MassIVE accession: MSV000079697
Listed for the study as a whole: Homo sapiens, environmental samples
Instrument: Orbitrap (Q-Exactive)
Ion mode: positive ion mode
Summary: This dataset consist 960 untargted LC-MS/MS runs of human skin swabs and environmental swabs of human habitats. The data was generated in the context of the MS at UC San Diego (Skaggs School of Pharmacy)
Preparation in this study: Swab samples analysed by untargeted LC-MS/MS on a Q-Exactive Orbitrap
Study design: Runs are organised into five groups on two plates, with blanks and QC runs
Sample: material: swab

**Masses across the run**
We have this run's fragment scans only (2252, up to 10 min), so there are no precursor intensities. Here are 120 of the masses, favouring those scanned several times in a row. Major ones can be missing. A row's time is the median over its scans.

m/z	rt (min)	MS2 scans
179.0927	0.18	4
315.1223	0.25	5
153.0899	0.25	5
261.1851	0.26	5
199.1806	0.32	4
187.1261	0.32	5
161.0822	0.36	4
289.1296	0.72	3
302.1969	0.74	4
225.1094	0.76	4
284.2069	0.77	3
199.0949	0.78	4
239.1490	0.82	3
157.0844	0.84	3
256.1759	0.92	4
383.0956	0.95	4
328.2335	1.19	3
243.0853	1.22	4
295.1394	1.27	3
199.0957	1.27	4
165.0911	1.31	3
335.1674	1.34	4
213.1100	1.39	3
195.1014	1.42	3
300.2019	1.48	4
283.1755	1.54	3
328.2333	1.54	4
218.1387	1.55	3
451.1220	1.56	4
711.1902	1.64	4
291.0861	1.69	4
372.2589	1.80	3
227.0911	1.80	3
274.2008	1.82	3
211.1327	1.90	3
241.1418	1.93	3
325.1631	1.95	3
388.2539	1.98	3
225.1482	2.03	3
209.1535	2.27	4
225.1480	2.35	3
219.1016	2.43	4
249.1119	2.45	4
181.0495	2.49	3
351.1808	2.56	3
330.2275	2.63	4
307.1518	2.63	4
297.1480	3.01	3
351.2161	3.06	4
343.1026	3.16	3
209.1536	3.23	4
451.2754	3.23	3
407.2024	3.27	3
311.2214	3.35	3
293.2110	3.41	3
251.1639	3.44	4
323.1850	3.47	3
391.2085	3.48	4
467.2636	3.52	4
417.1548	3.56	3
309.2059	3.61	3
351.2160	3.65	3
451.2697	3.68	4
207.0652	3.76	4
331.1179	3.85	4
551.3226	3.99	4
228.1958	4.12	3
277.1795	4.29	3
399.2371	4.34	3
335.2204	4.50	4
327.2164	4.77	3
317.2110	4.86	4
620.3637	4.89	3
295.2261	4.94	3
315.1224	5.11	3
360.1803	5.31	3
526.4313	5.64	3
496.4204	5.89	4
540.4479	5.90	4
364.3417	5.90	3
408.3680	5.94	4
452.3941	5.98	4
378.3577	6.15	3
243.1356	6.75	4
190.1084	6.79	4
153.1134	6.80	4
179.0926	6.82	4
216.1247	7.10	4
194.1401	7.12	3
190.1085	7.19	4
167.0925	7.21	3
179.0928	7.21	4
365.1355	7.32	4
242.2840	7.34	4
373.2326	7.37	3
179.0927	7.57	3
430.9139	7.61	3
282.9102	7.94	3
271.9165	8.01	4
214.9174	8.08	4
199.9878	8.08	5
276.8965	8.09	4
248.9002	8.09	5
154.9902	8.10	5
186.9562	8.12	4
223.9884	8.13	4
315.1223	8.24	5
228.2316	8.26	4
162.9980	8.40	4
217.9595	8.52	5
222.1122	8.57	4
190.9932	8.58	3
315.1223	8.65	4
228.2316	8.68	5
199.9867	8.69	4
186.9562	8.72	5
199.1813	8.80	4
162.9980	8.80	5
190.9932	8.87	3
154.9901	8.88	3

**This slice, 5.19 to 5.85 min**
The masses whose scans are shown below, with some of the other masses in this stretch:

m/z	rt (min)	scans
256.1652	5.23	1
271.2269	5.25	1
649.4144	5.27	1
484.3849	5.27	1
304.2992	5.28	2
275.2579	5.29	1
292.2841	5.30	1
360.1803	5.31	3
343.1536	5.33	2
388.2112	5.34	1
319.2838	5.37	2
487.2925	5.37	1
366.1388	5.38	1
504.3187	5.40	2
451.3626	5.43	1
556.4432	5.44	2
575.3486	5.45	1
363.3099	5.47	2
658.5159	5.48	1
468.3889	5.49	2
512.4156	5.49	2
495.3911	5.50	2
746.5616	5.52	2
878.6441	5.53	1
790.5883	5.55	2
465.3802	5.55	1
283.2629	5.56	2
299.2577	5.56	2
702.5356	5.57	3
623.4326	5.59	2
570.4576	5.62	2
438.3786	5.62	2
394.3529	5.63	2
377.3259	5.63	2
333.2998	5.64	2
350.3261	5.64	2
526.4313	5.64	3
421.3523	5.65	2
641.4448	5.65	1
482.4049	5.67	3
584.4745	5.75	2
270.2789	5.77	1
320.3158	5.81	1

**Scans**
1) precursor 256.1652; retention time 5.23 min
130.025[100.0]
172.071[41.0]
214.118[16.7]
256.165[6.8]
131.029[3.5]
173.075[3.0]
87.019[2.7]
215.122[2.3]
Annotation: C12H22N3O3+; most likely C12H21N3O3 as [M+H]+. No structure assigned. Confidence 0.97.
Annotated peaks:
  256.165 = precursor
  214.118 = C9H16N3O3+ loss of C3H6
  172.071 = C6H10N3O3+ loss of C6H12
  130.025 = C3H4N3O3+
Chance of each structure for C12H21N3O3 [M+H]+:
  36% 1,3,5-tri(propan-2-yl)-1,3,5-triazinane-2,4,6-trione, CC(C)n1c(=O)n(C(C)C)c(=O)n(C(C)C)c1=O
  13% 1,3,5-tripropyl-1,3,5-triazinane-2,4,6-trione, CCCn1c(=O)n(CCC)c(=O)n(CCC)c1=O
  5% 2,4,6-tri(propan-2-yloxy)-1,3,5-triazine, CC(C)Oc1nc(OC(C)C)nc(OC(C)C)n1
  4% CC(C)N=c1on(C(C)C)c(=O)n(C(C)C)c1=O
  4% 2,4,6-tripropoxy-1,3,5-triazine, CCCOc1nc(OCCC)nc(OCCC)n1
  38% not listed

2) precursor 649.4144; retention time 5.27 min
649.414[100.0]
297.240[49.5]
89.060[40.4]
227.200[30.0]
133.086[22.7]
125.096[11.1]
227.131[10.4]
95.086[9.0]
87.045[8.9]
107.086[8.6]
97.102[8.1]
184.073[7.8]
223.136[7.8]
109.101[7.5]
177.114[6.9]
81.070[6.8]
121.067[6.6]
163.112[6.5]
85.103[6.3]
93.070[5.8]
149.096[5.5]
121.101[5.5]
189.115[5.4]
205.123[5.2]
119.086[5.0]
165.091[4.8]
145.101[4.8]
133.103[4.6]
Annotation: Low-mass fragments fit 145.101 C11H13+, 121.101 C9H13+, 119.086 C9H11+, 109.101 C8H13+, 107.086 C8H11+, 97.102 C7H13+, 95.086 C7H11+, 93.070 C7H9+, 89.060 C4H9O2+, 87.045 C4H7O2+, 81.070 C6H9+. Commonly read as 89.060 (polyethylene glycol unit), though other structures fit.

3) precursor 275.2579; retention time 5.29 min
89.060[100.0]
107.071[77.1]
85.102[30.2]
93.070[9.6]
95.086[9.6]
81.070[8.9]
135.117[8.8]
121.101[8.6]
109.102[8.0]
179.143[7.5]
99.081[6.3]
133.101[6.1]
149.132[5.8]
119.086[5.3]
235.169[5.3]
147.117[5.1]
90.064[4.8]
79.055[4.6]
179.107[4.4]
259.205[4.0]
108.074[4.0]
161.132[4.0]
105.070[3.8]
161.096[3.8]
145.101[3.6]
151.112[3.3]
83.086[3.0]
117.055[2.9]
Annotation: [M+H]+ of C16H34O3; probably 2-(2-dodecoxyethoxy)ethanol, CCCCCCCCCCCCOCCOCCO or a near isomer. Confidence 0.71. Class: Organooxygen compounds.
Annotated peaks:
  149.132 = C11H17+
  135.117 = C10H15+
  121.101 = C9H13+
  109.102 = C8H13+
  107.071 = C4H11O3+
  99.081 = C6H11O+
  95.086 = C7H11+
  93.070 = C7H9+
  85.102 = C6H13+
  81.070 = C6H9+
  79.055 = C6H7+

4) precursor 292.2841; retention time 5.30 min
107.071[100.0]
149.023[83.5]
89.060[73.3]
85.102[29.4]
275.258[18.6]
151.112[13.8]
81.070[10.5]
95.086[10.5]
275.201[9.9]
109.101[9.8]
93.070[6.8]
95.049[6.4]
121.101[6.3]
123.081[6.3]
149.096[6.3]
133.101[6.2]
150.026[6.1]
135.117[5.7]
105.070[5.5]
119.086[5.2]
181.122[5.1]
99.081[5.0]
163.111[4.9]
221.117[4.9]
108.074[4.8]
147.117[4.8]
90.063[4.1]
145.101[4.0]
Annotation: Comes out with scan 3, and together they fit one molecule, C16H34O3, as [M+H]+ there and [M+NH4]+ here. So this ion is probably C16H38NO3+.
Annotated peaks:
  275.258 = C16H35O3+ loss of NH3
  135.117 = C10H15+
  121.101 = C9H13+
  109.101 = C8H13+
  107.071 = C4H11O3+
  99.081 = C6H11O+
  95.086 = C7H11+
  93.070 = C7H9+
  85.102 = C6H13+
  81.070 = C6H9+

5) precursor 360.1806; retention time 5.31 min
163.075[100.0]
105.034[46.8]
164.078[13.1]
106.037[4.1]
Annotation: Tentatively Di(propylene glycol) dibenzoate, CC(COCC(C)OC(=O)c1ccccc1)OC(=O)c1ccccc1 (C20H22O5, [M+NH4]+). Confidence 0.63.
Annotated peaks:
  163.075 = C10H11O2+
  105.034 = C7H5O+
Chance of each structure for C20H22O5 [M+NH4]+:
  63% Di(propylene glycol) dibenzoate, CC(COCC(C)OC(=O)c1ccccc1)OC(=O)c1ccccc1
  14% 2-(2-benzoyloxypropoxy)propyl benzoate, CC(COC(=O)c1ccccc1)OCC(C)OC(=O)c1ccccc1
  6% 2-(1-benzoyloxypropan-2-yloxy)propyl benzoate, CC(COC(=O)c1ccccc1)OC(C)COC(=O)c1ccccc1
  4% 3-(3-benzoyloxypropoxy)propyl benzoate, O=C(OCCCOCCCOC(=O)c1ccccc1)c1ccccc1
  13% not listed

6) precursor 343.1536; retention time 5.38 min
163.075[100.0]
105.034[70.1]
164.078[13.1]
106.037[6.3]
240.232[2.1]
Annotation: Appears at about the same time as scan 5, and together they fit one molecule, C20H22O5, as [M+NH4]+ there and [M+H]+ here. Tentatively Di(propylene glycol) dibenzoate, CC(COCC(C)OC(=O)c1ccccc1)OC(=O)c1ccccc1 (C20H22O5, [M+H]+). Confidence 0.61.
Annotated peaks:
  163.075 = C10H11O2+
  105.034 = C7H5O+
Chance of each structure for C20H22O5 [M+H]+:
  61% Di(propylene glycol) dibenzoate, CC(COCC(C)OC(=O)c1ccccc1)OC(=O)c1ccccc1
  11% 2-(2-benzoyloxypropoxy)propyl benzoate, CC(COC(=O)c1ccccc1)OCC(C)OC(=O)c1ccccc1
  10% 3-(3-benzoyloxypropoxy)propyl benzoate, O=C(OCCCOCCCOC(=O)c1ccccc1)c1ccccc1
  9% 2-(1-benzoyloxypropan-2-yloxy)propyl benzoate, CC(COC(=O)c1ccccc1)OC(C)COC(=O)c1ccccc1
  9% not listed

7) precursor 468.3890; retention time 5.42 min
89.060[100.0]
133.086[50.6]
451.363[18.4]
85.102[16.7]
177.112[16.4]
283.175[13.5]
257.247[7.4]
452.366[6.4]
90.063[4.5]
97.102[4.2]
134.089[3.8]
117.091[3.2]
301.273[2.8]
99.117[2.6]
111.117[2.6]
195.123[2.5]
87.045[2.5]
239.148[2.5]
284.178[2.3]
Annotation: C24H54NO7+; most likely C24H50O7 as [M+NH4]+. No structure assigned. Confidence 0.81.
Annotated peaks:
  451.363 = C24H51O7+ loss of NH3
  283.175 = C12H27O7+
  257.247 = C16H33O2+
  97.102 = C7H13+
  85.102 = C6H13+
Chance of each structure for C24H50O7 [M+NH4]+:
  38% Hexaethylene glycol monododecyl ether, CCCCCCCCCCCCOCCOCCOCCOCCOCCOCCO
  5% CCCCCCCCCCC(C)OCCOCCOCCOCCOCCOCCO (in silico)
  57% not listed

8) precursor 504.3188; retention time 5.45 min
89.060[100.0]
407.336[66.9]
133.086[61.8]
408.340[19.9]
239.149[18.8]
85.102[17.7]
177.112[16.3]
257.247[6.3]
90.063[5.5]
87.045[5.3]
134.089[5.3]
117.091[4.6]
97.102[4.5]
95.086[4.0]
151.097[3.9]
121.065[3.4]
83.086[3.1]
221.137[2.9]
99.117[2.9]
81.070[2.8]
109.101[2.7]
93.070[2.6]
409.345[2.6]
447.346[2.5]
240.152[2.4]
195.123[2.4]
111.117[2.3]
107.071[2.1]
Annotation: [M+NH4]+ of C22H46O9S; probably C12-alkyl-5-ethoxy-sulfate, CCCCCCCCCCCCOCCOCCOCCOCCOCCOS(=O)(=O)O or a near isomer. Confidence 0.73. Class: Organic sulfuric acids and derivatives.
Annotated peaks:
  407.336 = C22H47O6+ loss of H3NO3S
  257.247 = C16H33O2+
  239.149 = C10H23O6+
  177.112 = C8H17O4+
  133.086 = C6H13O3+
  117.091 = C6H13O2+
  97.102 = C7H13+
  95.086 = C7H11+
  89.060 = C4H9O2+
  87.045 = C4H7O2+
  85.102 = C6H13+

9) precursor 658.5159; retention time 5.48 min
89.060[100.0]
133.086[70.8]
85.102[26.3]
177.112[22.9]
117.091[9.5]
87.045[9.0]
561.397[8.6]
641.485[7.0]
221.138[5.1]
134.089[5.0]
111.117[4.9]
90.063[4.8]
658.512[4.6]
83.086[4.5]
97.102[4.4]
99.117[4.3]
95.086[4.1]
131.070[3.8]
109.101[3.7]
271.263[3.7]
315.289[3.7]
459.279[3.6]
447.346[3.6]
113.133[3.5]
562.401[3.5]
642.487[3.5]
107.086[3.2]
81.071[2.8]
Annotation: Low-mass fragments fit 117.091 C6H13O2+, 89.060 C4H9O2+, 87.045 C4H7O2+, 85.102 C6H13+. Commonly read as 89.060 (polyethylene glycol unit), though other structures fit.

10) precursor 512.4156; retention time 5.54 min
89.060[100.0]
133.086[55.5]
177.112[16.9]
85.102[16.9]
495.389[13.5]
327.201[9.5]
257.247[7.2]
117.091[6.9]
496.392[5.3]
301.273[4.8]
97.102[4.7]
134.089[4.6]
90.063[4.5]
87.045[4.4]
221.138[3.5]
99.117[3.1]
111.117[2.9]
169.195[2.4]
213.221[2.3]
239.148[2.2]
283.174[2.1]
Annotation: [M+NH4]+ of C26H54O8; probably Dodecylheptaglycol, CCCCCCCCCCCCOCCOCCOCCOCCOCCOCCOCCO or a near isomer. Confidence 0.70. Class: Organooxygen compounds.
Annotated peaks:
  495.389 = C26H55O8+ loss of NH3
  327.201 = C14H31O8+
  257.247 = C16H33O2+
  177.112 = C8H17O4+
  133.086 = C6H13O3+
  117.091 = C6H13O2+
  97.102 = C7H13+
  89.060 = C4H9O2+
  87.045 = C4H7O2+
  85.102 = C6H13+

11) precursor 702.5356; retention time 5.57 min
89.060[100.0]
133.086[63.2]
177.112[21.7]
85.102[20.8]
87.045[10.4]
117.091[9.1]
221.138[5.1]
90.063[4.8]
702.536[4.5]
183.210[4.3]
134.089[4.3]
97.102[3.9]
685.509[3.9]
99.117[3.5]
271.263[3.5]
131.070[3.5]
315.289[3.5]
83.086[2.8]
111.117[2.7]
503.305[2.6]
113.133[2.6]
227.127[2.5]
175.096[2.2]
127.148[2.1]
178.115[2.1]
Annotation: C35H76NO12+; most likely C35H72O12 as [M+NH4]+. No structure assigned. Confidence 0.80. Class: Organooxygen compounds.
Annotated peaks:
  702.536 = precursor
  221.138 = C10H21O5+
  183.210 = C13H27+
  177.112 = C8H17O4+
  133.086 = C6H13O3+
  117.091 = C6H13O2+
  89.060 = C4H9O2+
  87.045 = C4H7O2+
  85.102 = C6H13+
Chance of each structure for C35H72O12 [M+NH4]+:
  47% CCCCCCCCCCCCCOCCOCCOCCOCCOCCOCCOCCOCCOCCOCCOCCO
  4% CC(C)CCCCCCCCCCOCCOCCOCCOCCOCCOCCOCCOCCOCCOCCOCCO
  49% not listed

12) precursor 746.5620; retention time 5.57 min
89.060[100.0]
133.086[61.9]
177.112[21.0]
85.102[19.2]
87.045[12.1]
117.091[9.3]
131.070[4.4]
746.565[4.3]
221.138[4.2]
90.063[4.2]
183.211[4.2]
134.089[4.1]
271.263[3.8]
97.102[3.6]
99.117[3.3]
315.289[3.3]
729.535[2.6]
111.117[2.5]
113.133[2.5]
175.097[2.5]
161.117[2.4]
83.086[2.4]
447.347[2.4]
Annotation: [M+NH4]+ of C37H76O13; a weak lead is CCCCCCCCCCCCCOCCOCCOCCOCCOCCOCCOCCOCCOCCOCCOCCOCCO or something close to it. Confidence 0.51.
Annotated peaks:
  746.565 = precursor
  221.138 = C10H21O5+
  183.211 = C13H27+
  177.112 = C8H17O4+
  133.086 = C6H13O3+
  131.070 = C6H11O3+
  117.091 = C6H13O2+
  89.060 = C4H9O2+
  87.045 = C4H7O2+
  85.102 = C6H13+
Chance of each structure for C37H76O13 [M+NH4]+:
  37% CCCCCCCCCCCCCOCCOCCOCCOCCOCCOCCOCCOCCOCCOCCOCCOCCO
  4% CC(C)CCCCCCCCCCOCCOCCOCCOCCOCCOCCOCCOCCOCCOCCOCCOCCO
  59% not listed

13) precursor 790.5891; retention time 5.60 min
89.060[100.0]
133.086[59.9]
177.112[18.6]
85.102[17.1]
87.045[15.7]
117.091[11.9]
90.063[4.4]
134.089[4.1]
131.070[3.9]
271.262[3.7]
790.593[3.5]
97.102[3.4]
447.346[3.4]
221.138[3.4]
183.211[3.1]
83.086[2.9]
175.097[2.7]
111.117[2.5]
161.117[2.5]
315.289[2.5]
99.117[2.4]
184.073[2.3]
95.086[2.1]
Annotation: C39H84NO14+; most likely C39H80O14 as [M+NH4]+. No structure assigned. Confidence 0.83.
Annotated peaks:
  790.593 = precursor
  177.112 = C8H17O4+
  133.086 = C6H13O3+
  117.091 = C6H13O2+
  89.060 = C4H9O2+
  87.045 = C4H7O2+
  85.102 = C6H13+
Chance of each structure for C39H80O14 [M+NH4]+:
  45% CCCCCCCCCCCCCOCCOCCOCCOCCOCCOCCOCCOCCOCCOCCOCCOCCOCCO
  5% CC(C)CCCCCCCCCCOCCOCCOCCOCCOCCOCCOCCOCCOCCOCCOCCOCCOCCO
  50% not listed

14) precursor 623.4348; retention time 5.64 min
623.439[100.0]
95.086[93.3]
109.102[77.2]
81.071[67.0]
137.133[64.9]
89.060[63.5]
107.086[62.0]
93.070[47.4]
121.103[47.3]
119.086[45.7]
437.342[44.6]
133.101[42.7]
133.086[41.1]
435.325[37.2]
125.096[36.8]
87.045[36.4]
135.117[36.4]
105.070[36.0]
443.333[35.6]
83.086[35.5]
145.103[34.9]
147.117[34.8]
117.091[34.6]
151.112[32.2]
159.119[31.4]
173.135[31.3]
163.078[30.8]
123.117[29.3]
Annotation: Low-mass fragments fit 147.117 C11H15+, 137.133 C10H17+, 135.117 C10H15+, 133.101 C10H13+, 133.086 C6H13O3+, 123.117 C9H15+, 119.086 C9H11+, 117.091 C6H13O2+, 109.102 C8H13+, 107.086 C8H11+, 105.070 C8H9+, 95.086 C7H11+, 93.070 C7H9+, 89.060 C4H9O2+, 87.045 C4H7O2+, 83.086 C6H11+. Commonly read as 133.086 (polyethylene glycol unit), 89.060 (polyethylene glycol unit), though other structures fit.

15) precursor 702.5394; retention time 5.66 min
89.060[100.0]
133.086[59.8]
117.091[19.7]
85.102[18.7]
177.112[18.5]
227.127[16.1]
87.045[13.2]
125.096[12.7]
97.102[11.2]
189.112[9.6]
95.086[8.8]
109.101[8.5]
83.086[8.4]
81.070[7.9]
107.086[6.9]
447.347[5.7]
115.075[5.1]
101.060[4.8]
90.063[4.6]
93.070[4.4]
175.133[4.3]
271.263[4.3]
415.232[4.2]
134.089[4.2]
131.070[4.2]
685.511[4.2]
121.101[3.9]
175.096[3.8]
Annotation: C35H76NO12+; most likely C35H72O12 as [M+NH4]+. No structure assigned. Confidence 0.77.
Annotated peaks:
  685.511 = C35H73O12+ loss of NH3
  271.263 = C17H35O2+
  227.127 = C12H19O4+
  189.112 = C9H17O4+
  177.112 = C8H17O4+
  175.133 = C9H19O3+
  133.086 = C6H13O3+
  131.070 = C6H11O3+
  117.091 = C6H13O2+
  115.075 = C6H11O2+
  109.101 = C8H13+
  107.086 = C8H11+
  101.060 = C5H9O2+
  97.102 = C7H13+
  95.086 = C7H11+
  93.070 = C7H9+
  89.060 = C4H9O2+
  87.045 = C4H7O2+
  85.102 = C6H13+
  83.086 = C6H11+
  81.070 = C6H9+
Chance of each structure for C35H72O12 [M+NH4]+:
  47% CCCCCCCCCCCCCOCCOCCOCCOCCOCCOCCOCCOCCOCCOCCOCCO
  4% CC(C)CCCCCCCCCCOCCOCCOCCOCCOCCOCCOCCOCCOCCOCCOCCO
  49% not listed

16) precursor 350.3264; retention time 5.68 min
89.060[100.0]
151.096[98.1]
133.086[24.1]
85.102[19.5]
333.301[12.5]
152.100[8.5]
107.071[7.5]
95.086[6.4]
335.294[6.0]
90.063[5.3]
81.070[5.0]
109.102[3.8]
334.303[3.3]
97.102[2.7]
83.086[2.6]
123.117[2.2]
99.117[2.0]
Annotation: [M+NH4]+ of C19H40O4; a weak lead is 2-[2-(2-tridecoxyethoxy)ethoxy]ethanol, CCCCCCCCCCCCCOCCOCCOCCO or something close to it. Confidence 0.55. Class: Organooxygen compounds.
Annotated peaks:
  333.301 = C19H41O4+ loss of NH3
  151.096 = C6H15O4+
  107.071 = C4H11O3+
  95.086 = C7H11+
  85.102 = C6H13+
  81.070 = C6H9+

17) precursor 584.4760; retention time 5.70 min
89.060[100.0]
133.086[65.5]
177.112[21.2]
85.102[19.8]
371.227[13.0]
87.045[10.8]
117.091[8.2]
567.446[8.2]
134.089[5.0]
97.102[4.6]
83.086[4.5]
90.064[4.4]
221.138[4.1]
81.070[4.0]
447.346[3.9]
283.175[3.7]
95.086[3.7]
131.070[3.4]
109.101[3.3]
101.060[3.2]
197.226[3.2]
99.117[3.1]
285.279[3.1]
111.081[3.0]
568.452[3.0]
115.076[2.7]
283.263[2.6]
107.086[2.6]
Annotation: [M+NH4]+ of C30H62O9; a weak lead is CCCCCCCCCCCCCCOCCOCCOCCOCCOCCOCCOCCOCCO or something close to it. Confidence 0.64. Class: Organooxygen compounds.
Annotated peaks:
  567.446 = C30H63O9+ loss of NH3
  371.227 = C16H35O9+
  221.138 = C10H21O5+
  177.112 = C8H17O4+
  133.086 = C6H13O3+
  117.091 = C6H13O2+
  97.102 = C7H13+
  89.060 = C4H9O2+
  87.045 = C4H7O2+
  85.102 = C6H13+
  83.086 = C6H11+

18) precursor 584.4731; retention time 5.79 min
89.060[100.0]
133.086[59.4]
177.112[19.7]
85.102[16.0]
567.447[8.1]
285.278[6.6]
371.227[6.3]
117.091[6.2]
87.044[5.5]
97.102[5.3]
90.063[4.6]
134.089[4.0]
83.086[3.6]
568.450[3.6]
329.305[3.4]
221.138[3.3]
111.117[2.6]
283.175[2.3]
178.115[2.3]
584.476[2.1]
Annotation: [M+NH4]+ of C30H62O9; a weak lead is CCCCCCCCCCCCCCOCCOCCOCCOCCOCCOCCOCCOCCO or something close to it. Confidence 0.65. Class: Organooxygen compounds.
Annotated peaks:
  584.476 = precursor
  567.447 = C30H63O9+ loss of NH3
  371.227 = C16H35O9+
  285.278 = C18H37O2+
  177.112 = C8H17O4+
  133.086 = C6H13O3+
  117.091 = C6H13O2+
  97.102 = C7H13+
  89.060 = C4H9O2+
  87.044 = C4H7O2+
  85.102 = C6H13+

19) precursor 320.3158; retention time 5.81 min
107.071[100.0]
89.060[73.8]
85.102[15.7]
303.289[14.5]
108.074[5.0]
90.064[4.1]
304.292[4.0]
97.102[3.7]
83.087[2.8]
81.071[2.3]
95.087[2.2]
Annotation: C18H42NO3+; most likely C18H38O3 as [M+NH4]+. No structure assigned. Confidence 0.94.
Annotated peaks:
  303.289 = C18H39O3+ loss of NH3
  107.071 = C4H11O3+
  85.102 = C6H13+
Chance of each structure for C18H38O3 [M+NH4]+:
  25% 2-(2-tetradecoxyethoxy)ethanol, CCCCCCCCCCCCCCOCCOCCO
  4% CC(C)CCCCCCCCCCCOCCOCCO (in silico)
  71% not listed

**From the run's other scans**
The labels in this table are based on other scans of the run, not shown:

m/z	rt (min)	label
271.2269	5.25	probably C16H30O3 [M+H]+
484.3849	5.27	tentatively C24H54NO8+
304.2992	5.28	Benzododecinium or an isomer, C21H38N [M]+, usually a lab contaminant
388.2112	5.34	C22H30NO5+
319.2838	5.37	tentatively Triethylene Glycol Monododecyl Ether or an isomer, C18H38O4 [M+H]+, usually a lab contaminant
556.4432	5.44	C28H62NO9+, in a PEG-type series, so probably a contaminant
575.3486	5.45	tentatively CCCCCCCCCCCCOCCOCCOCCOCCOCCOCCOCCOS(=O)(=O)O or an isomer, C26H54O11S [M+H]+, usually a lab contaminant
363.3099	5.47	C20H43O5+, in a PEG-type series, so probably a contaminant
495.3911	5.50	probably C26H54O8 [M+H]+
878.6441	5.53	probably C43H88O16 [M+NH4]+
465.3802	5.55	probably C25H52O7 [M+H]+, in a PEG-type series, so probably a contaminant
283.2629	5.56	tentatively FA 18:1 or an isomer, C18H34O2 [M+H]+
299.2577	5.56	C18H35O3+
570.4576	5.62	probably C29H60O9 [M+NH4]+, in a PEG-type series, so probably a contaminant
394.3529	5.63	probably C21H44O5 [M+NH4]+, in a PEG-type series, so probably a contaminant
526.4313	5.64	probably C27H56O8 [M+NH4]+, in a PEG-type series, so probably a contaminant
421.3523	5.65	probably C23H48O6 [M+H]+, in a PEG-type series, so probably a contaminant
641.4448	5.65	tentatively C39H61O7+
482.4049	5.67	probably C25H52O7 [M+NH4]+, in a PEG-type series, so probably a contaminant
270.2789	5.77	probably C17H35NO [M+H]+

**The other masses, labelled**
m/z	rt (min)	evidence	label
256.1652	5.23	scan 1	probably C12H21N3O3 [M+H]+
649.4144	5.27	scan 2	no label
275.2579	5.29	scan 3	likely 2-(2-dodecoxyethoxy)ethanol or an isomer, C16H34O3 [M+H]+, usually a lab contaminant
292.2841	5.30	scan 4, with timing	probably [M+NH4]+ of the molecule that gives 275.2579 (likely 2-(2-dodecoxyethoxy)ethanol or an isomer), usually a lab contaminant
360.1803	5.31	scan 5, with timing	probably [M+NH4]+ of the molecule that gives 343.1536 (tentatively Di(propylene glycol) dibenzoate), usually a lab contaminant
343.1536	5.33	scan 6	tentatively Di(propylene glycol) dibenzoate, C20H22O5 [M+H]+, usually a lab contaminant
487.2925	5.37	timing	probably [M+H]+ of the molecule that gives 504.3187 (likely C12-alkyl-5-ethoxy-sulfate or an isomer), usually a lab contaminant
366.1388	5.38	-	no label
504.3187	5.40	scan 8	likely C12-alkyl-5-ethoxy-sulfate or an isomer, C22H46O9S [M+NH4]+, usually a lab contaminant
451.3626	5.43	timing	probably [M+H]+ of the molecule that gives 468.3889 (C24H50O7), in a PEG-type series, so probably a contaminant
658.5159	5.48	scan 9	no label
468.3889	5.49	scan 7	probably C24H50O7 [M+NH4]+, in a PEG-type series, so probably a contaminant
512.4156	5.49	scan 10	likely Dodecylheptaglycol or an isomer, C26H54O8 [M+NH4]+, usually a lab contaminant
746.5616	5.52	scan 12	tentatively CCCCCCCCCCCCCOCCOCCOCCOCCOCCOCCOCCOCCOCCOCCOCCOCCO or an isomer, C37H76O13 [M+NH4]+, usually a lab contaminant
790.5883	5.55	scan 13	probably C39H80O14 [M+NH4]+
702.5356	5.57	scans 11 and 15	probably C35H72O12 [M+NH4]+
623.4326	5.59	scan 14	no label
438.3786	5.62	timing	probably [M+NH4]+ of the molecule that gives 421.3523 (C23H48O6), in a PEG-type series, so probably a contaminant
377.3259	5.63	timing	probably [M+H]+ of the molecule that gives 394.3529 (C21H44O5), in a PEG-type series, so probably a contaminant
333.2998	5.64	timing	probably [M+H]+ of the molecule that gives 350.3261 (tentatively 2-[2-(2-tridecoxyethoxy)ethoxy]ethanol or an isomer), usually a lab contaminant
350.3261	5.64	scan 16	tentatively 2-[2-(2-tridecoxyethoxy)ethoxy]ethanol or an isomer, C19H40O4 [M+NH4]+, usually a lab contaminant
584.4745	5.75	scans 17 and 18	tentatively CCCCCCCCCCCCCCOCCOCCOCCOCCOCCOCCOCCOCCO or an isomer, C30H62O9 [M+NH4]+, usually a lab contaminant
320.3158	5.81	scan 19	probably C18H38O3 [M+NH4]+, in a PEG-type series, so probably a contaminant

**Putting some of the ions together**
- At 5.29 min, 2 masses probably come from one molecule, likely 2-(2-dodecoxyethoxy)ethanol or an isomer (C16H34O3), usually a lab contaminant: 275.2579 [M+H]+ and 292.2841 [M+NH4]+.
- At 5.33 min, 2 masses probably come from one molecule, tentatively Di(propylene glycol) dibenzoate (C20H22O5), usually a lab contaminant: 343.1536 [M+H]+ and 360.1803 [M+NH4]+.
- At 5.40 min, 2 masses probably come from one molecule, likely C12-alkyl-5-ethoxy-sulfate or an isomer (C22H46O9S), usually a lab contaminant: 504.3187 [M+NH4]+ and 487.2925 [M+H]+.
- At 5.49 min, 2 masses probably come from one molecule, C24H50O7, in a PEG-type series, so probably a contaminant: 468.3889 [M+NH4]+ and 451.3626 [M+H]+.
- At 5.63 min, 2 masses probably come from one molecule, C21H44O5, in a PEG-type series, so probably a contaminant: 394.3529 [M+NH4]+ and 377.3259 [M+H]+.
- At 5.64 min, 2 masses probably come from one molecule, tentatively 2-[2-(2-tridecoxyethoxy)ethoxy]ethanol or an isomer (C19H40O4), usually a lab contaminant: 350.3261 [M+NH4]+ and 333.2998 [M+H]+.
- At 5.65 min, 2 masses probably come from one molecule, C23H48O6, in a PEG-type series, so probably a contaminant: 421.3523 [M+H]+ and 438.3786 [M+NH4]+.